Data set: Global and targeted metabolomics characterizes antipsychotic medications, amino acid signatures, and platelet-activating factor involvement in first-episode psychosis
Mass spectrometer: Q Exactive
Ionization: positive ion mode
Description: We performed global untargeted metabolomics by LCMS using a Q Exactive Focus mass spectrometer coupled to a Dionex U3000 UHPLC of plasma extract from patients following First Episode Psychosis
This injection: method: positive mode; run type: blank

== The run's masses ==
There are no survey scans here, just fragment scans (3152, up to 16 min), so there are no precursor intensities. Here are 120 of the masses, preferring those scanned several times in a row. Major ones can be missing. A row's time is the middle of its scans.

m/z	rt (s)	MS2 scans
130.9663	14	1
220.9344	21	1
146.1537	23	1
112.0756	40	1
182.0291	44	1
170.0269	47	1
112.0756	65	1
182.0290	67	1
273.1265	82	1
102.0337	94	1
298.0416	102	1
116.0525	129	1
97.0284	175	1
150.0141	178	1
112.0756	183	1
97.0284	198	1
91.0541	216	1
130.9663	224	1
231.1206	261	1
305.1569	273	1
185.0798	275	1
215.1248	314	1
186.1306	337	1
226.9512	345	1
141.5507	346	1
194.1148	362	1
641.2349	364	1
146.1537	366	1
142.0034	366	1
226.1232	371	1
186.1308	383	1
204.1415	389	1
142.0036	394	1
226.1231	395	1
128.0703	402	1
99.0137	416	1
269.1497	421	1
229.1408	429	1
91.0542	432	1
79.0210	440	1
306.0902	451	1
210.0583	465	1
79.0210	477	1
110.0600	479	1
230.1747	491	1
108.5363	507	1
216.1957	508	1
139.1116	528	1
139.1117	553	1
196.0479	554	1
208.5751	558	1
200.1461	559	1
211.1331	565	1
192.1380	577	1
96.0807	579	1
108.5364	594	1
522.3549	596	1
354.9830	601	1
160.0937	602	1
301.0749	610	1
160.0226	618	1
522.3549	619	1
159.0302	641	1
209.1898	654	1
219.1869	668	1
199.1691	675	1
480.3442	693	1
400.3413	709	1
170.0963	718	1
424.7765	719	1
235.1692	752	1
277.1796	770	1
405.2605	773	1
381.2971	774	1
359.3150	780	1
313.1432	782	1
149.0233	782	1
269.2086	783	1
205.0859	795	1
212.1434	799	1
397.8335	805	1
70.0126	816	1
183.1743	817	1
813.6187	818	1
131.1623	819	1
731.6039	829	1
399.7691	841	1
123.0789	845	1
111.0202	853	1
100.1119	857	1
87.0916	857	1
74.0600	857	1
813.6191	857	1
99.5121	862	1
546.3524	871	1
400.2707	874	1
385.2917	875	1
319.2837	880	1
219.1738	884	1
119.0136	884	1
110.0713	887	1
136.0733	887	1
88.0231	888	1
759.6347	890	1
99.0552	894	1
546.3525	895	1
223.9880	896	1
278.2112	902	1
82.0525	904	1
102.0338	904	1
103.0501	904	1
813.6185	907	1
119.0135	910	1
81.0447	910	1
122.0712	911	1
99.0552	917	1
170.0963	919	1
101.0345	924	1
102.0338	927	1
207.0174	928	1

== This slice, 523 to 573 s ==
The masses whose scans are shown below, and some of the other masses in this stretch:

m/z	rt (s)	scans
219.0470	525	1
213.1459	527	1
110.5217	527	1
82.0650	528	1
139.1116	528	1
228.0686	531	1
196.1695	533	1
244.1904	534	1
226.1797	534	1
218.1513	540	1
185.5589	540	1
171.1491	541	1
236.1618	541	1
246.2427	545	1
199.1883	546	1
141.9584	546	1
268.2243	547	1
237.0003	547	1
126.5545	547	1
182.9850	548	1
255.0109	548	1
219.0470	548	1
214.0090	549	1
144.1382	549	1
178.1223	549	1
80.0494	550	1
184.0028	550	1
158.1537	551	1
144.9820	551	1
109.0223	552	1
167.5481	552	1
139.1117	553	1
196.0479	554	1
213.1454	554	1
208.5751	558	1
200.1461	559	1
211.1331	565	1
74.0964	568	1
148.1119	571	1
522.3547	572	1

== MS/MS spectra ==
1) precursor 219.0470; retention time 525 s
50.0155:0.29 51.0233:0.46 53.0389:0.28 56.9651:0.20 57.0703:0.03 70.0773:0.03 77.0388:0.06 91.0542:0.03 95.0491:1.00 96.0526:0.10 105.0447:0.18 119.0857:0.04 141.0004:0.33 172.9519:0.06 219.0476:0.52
[M+H]+ of C12H10O2S: Diphenylsulfone, O=S(=O)(c1ccccc1)c1ccccc1. (p = 0.93).
Chance of each structure for C12H10O2S [M+H]+: Diphenylsulfone, O=S(=O)(c1ccccc1)c1ccccc1 0.93 | not listed 0.07
Fragment ions: 50.0155 = C4H2+• | 51.0233 = C4H3+ | 53.0389 = C4H5+ | 77.0388 = C6H5+ phenyl | 95.0491 = C6H7O+ | 119.0857 = C9H11+ (C3O2S lost) | 141.0004 = C6H5O2S+ from *S(=O)(=O)c1ccccc1 | 219.0476 = C12H11O2S+ (precursor)

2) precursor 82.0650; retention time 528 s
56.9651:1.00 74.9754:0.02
Ion formula probably C5H8N+. Possibly formed in the source. Some main peaks are unassigned, so the spectrum may be mixed.

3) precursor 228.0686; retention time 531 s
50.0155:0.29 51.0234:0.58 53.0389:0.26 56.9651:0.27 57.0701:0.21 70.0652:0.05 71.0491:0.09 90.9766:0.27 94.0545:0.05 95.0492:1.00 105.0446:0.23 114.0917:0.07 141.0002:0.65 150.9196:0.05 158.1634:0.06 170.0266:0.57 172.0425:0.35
Ion C10H14NO3S+, likely [M+H]+ of C10H13NO3S; structure open. (p = 0.97).
Chance of each structure for C10H13NO3S [M+H]+: N-(3-oxobutyl)benzenesulfonamide, CC(=O)CCNS(=O)(=O)c1ccccc1 0.36 | not listed 0.64
Fragment ions: 50.0155 = C4H2+• | 51.0234 = C4H3+ | 53.0389 = C4H5+ | 57.0701 = C4H9+ | 70.0652 = C4H8N+ | 71.0491 = C4H7O+ | 95.0492 = C6H7O+ | 114.0917 = C6H12NO+ | 141.0002 = C6H5O2S+ (C4H9NO lost) | 170.0266 = C7H8NO2S+ (C3H6O lost) | 172.0425 = C7H10NO2S+ (C3H4O lost)

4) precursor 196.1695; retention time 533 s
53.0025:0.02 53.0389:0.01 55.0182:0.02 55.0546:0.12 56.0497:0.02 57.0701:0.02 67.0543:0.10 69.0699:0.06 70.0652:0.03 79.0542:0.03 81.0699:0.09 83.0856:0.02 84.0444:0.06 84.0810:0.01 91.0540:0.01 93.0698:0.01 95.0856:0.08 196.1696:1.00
Composition C12H22NO+; not identified further. (p = 1.00).
Fragment ions: 53.0025 = C3HO+ | 53.0389 = C4H5+ | 55.0182 = C3H3O+ | 55.0546 = C4H7+ | 56.0497 = C3H6N+ | 57.0701 = C4H9+ | 67.0543 = C5H7+ | 69.0699 = C5H9+ | 70.0652 = C4H8N+ | 79.0542 = C6H7+ | 81.0699 = C6H9+ | 83.0856 = C6H11+ | 84.0444 = C4H6NO+ | 84.0810 = C5H10N+ | 91.0540 = C7H7+ | 93.0698 = C7H9+ | 95.0856 = C7H11+ | 196.1696 = C12H22NO+ (precursor)

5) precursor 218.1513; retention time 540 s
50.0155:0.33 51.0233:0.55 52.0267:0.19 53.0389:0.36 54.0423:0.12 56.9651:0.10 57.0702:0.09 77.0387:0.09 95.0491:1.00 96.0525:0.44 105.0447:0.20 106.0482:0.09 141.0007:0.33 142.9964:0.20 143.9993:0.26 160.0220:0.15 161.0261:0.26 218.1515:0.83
Composition C12H21NNaO+; not identified further. This ion alone may not settle the call. (p = 0.96).
Fragment ions: 50.0155 = C4H2+• | 51.0233 = C4H3+ | 53.0389 = C4H5+ | 57.0702 = C4H9+ | 77.0387 = C6H5+ | 95.0491 = C6H7O+ | 218.1515 = C12H21NNaO+ (precursor)

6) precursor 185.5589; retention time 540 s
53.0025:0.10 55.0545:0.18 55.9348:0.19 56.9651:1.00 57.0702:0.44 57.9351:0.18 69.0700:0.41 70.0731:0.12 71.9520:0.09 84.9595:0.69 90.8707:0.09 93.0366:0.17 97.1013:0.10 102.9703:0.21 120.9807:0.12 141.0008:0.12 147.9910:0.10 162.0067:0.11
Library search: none. Formula: undetermined.

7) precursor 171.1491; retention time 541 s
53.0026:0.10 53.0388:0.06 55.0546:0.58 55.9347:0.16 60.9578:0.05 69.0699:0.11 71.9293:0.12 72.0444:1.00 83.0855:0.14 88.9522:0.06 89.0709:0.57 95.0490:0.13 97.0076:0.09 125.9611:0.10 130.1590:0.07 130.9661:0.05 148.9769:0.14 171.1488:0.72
Ion C9H19N2O+, likely [M+H]+ of C9H18N2O; structure open. (p = 0.95).
Chance of each structure for C9H18N2O [M+H]+: 3-Cyclohexyl-1,1-dimethylurea, CN(C)C(=O)NC1CCCCC1 0.31 | N,N,4,4,6-pentamethyl-5,6-dihydro-1,3-oxazin-2-amine, CC1CC(C)(C)N=C(N(C)C)O1 0.03 | not listed 0.66
Fragment ions: 53.0026 = C3HO+ | 53.0388 = C4H5+ | 55.0546 = C4H7+ | 69.0699 = C5H9+ | 72.0444 = C3H6NO+ (C6H13N lost) | 83.0855 = C6H11+ (C3H8N2O lost) | 89.0709 = C3H9N2O+ (C6H10 lost) | 171.1488 = C9H19N2O+ (precursor)

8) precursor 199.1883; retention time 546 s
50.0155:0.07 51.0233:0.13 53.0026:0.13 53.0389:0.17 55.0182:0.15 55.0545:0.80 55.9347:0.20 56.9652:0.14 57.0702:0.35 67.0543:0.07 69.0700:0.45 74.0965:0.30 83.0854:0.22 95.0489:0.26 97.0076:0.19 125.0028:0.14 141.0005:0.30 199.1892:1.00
Ion C12H24NO+, likely [M+H]+ of C12H23NO; structure open. What was isolated is the M+1 isotope of that ion. (p = 0.80)

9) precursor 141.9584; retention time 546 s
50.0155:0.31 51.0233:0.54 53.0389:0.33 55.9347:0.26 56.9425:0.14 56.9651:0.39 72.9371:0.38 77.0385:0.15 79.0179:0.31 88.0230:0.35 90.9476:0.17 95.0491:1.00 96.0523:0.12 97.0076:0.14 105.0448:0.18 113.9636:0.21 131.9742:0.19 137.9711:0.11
Likely iron adduct ion: FeC3H4NO2+. (p = 0.97)

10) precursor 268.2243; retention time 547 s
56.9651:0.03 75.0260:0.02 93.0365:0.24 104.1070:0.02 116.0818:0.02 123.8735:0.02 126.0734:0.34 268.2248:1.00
Composition C14H31NNaO2+; not identified further. This ion alone may not settle the call.

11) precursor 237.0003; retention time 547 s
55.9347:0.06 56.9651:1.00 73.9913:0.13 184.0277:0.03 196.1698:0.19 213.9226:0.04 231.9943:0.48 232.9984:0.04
Likely calcium adduct ion: CaC8H9N2O2S+. (p = 0.56)

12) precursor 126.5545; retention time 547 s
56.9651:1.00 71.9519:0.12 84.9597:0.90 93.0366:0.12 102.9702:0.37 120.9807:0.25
Likely inorganic or metal-containing ion. (p = 0.80)

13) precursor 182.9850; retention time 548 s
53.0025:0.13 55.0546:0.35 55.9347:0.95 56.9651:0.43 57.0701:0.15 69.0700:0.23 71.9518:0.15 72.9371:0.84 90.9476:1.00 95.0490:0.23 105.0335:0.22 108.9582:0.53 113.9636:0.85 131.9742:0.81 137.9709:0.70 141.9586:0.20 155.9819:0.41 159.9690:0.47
Likely inorganic or metal-containing ion. (p = 0.80)

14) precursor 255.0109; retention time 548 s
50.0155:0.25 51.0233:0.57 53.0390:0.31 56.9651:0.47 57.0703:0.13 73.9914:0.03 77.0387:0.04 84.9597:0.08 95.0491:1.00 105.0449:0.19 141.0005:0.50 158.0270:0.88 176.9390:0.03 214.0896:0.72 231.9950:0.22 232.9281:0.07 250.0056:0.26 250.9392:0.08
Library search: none. Formula: undetermined. Small ions: 53.0390 C4H5+, 51.0233 C4H3+.

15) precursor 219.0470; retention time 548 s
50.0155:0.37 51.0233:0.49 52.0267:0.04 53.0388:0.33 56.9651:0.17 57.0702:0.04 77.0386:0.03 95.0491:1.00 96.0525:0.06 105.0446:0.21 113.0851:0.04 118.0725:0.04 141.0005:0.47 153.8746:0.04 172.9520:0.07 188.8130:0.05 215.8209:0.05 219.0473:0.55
[M+H]+ of C12H10O2S: Diphenylsulfone, O=S(=O)(c1ccccc1)c1ccccc1. (p = 0.92).
Chance of each structure for C12H10O2S [M+H]+: Diphenylsulfone, O=S(=O)(c1ccccc1)c1ccccc1 0.92 | not listed 0.08
Fragment ions: 50.0155 = C4H2+• | 51.0233 = C4H3+ | 53.0388 = C4H5+ | 95.0491 = C6H7O+ | 141.0005 = C6H5O2S+ from *S(=O)(=O)c1ccccc1 | 219.0473 = C12H11O2S+ (precursor)

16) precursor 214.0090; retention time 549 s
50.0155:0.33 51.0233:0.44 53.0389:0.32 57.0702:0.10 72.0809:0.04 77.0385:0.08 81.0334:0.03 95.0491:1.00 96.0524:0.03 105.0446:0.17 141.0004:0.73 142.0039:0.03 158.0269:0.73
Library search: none. Formula: undetermined.

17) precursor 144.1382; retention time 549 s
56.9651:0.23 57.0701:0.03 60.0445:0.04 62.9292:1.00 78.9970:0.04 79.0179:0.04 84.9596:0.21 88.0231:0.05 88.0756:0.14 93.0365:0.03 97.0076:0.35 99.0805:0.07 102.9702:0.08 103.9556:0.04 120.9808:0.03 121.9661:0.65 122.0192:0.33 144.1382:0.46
Ion C8H18NO+, likely [M+H]+ of C8H17NO; structure open. Some main peaks are unassigned, so the spectrum may be mixed.

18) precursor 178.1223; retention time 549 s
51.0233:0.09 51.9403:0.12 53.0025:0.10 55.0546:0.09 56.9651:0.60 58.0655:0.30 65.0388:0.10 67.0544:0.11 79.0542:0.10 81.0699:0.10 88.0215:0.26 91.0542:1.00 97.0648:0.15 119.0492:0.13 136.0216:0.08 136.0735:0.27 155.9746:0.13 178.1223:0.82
Ion C11H16NO+, likely [M+H]+ of C11H15NO; structure open. (p = 0.97).
Fragment ions: 51.0233 = C4H3+ | 53.0025 = C3HO+ | 55.0546 = C4H7+ | 58.0655 = C3H8N+ | 65.0388 = C5H5+ | 67.0544 = C5H7+ | 79.0542 = C6H7+ (C5H9NO lost) | 81.0699 = C6H9+ (C5H7NO lost) | 91.0542 = C7H7+ (C4H9NO lost) | 97.0648 = C6H9O+ (C5H7N lost) | 119.0492 = C8H7O+ (C3H9N lost) | 178.1223 = C11H16NO+ (precursor)

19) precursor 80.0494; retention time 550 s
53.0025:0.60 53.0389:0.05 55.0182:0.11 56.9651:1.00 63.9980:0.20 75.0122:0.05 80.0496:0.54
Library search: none. Formula: undetermined. Small ions: 53.0389 C4H5+.

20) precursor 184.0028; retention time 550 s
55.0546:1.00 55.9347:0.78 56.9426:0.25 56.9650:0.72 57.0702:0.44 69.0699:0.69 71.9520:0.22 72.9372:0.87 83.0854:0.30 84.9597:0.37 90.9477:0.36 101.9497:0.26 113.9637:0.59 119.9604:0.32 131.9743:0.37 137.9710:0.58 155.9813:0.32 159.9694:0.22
Likely inorganic or metal-containing ion. (p = 0.80)

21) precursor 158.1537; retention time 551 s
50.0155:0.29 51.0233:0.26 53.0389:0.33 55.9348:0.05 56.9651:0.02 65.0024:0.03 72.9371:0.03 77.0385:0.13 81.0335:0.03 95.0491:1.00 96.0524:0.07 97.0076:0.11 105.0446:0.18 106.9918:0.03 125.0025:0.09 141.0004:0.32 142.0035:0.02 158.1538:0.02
Ion formula probably C9H20NO+. This spectrum alone may not be enough to confirm it. Some main peaks are unassigned, so the spectrum may be mixed.

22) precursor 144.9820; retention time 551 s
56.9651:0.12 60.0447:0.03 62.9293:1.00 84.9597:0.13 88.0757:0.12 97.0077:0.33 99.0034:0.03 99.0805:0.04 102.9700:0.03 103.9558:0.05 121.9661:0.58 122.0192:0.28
Likely inorganic or metal-containing ion. This scan alone may not settle the call. (p = 0.77)

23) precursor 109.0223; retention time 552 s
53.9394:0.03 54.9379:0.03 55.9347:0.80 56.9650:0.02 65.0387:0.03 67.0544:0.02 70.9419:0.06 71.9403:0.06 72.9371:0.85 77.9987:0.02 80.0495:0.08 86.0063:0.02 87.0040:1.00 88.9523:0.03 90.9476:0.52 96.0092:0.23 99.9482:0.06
Likely inorganic or metal-containing ion. (p = 0.80)

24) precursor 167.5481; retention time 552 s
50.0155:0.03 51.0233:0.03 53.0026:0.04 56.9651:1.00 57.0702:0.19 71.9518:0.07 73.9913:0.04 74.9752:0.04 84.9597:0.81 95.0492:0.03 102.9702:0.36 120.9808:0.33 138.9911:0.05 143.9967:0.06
Likely inorganic or metal-containing ion. (p = 0.80)

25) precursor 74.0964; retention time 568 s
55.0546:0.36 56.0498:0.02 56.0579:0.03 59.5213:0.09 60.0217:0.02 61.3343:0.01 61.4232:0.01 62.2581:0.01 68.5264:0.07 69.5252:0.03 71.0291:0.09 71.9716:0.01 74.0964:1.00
Ion formula probably C4H12N+.

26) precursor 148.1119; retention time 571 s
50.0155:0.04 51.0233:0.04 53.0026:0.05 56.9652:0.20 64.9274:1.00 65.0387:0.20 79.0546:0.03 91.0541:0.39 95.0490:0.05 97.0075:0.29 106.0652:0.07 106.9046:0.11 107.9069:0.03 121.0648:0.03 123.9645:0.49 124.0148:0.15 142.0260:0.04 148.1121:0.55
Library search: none. Formula: undetermined. Small ions: 106.0652 C7H8N+, 91.0541 C7H7+, 65.0387 C5H5+. Possible markers: 91.0541 (benzyl or tropylium).

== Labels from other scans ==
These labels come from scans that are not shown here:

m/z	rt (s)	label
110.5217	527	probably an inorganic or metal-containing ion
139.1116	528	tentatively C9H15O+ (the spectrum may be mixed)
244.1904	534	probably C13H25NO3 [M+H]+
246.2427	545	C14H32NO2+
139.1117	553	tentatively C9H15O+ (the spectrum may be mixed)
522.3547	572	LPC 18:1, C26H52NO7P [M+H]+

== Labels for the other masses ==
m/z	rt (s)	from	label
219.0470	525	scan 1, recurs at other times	Diphenylsulfone, C12H10O2S [M+H]+, usually a lab contaminant (perhaps background, or a peak's tail)
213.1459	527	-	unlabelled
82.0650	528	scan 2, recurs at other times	tentatively C5H8N+ (the spectrum may be mixed) (perhaps background, or a peak's tail)
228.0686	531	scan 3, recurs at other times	probably C10H13NO3S [M+H]+ (perhaps background, or a peak's tail)
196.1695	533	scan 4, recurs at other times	C12H22NO+ (perhaps background, or a peak's tail)
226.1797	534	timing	probably [M+H-H2O]+ of the molecule that gives 244.1904 (C13H25NO3)
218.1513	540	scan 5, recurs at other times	probably C12H21NNaO+ (perhaps background, or a peak's tail)
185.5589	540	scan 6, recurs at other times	unlabelled (perhaps background, or a peak's tail)
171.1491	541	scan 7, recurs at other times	probably C9H18N2O [M+H]+ (perhaps background, or a peak's tail)
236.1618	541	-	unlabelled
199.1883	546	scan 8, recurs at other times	perhaps an isotope peak of C12H24NO+ (perhaps background, or a peak's tail)
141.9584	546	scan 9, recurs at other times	probably an iron adduct ion (perhaps background, or a peak's tail)
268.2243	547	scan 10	probably C14H31NNaO2+
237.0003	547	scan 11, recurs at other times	probably a calcium adduct ion (perhaps background, or a peak's tail)
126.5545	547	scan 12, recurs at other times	probably an inorganic or metal-containing ion (perhaps background, or a peak's tail)
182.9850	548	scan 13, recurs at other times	probably an inorganic or metal-containing ion (perhaps background, or a peak's tail)
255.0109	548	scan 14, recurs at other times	unlabelled (perhaps background, or a peak's tail)
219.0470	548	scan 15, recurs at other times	Diphenylsulfone, C12H10O2S [M+H]+, usually a lab contaminant (perhaps background, or a peak's tail)
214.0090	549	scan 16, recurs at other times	unlabelled (perhaps background, or a peak's tail)
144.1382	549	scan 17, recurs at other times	probably C8H17NO [M+H]+ (the spectrum may be mixed) (perhaps background, or a peak's tail)
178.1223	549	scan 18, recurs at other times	probably C11H15NO [M+H]+ (perhaps background, or a peak's tail)
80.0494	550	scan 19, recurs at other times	unlabelled (perhaps background, or a peak's tail)
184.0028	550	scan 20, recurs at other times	probably an inorganic or metal-containing ion (perhaps background, or a peak's tail)
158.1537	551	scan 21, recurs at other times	tentatively C9H20NO+ (the spectrum may be mixed) (perhaps background, or a peak's tail)
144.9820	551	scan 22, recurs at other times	probably an inorganic or metal-containing ion (perhaps background, or a peak's tail)
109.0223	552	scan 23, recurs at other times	probably an inorganic or metal-containing ion (perhaps background, or a peak's tail)
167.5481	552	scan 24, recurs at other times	probably an inorganic or metal-containing ion (perhaps background, or a peak's tail)
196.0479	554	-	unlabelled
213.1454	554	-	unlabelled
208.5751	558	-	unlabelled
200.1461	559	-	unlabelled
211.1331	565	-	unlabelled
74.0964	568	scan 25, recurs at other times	tentatively C4H12N+ (perhaps background, or a peak's tail)
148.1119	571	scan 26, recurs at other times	unlabelled (perhaps background, or a peak's tail)

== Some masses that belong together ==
- At 534 s, 2 masses probably come from one molecule, C13H25NO3: 244.1904 [M+H]+ and 226.1797 [M+H-H2O]+.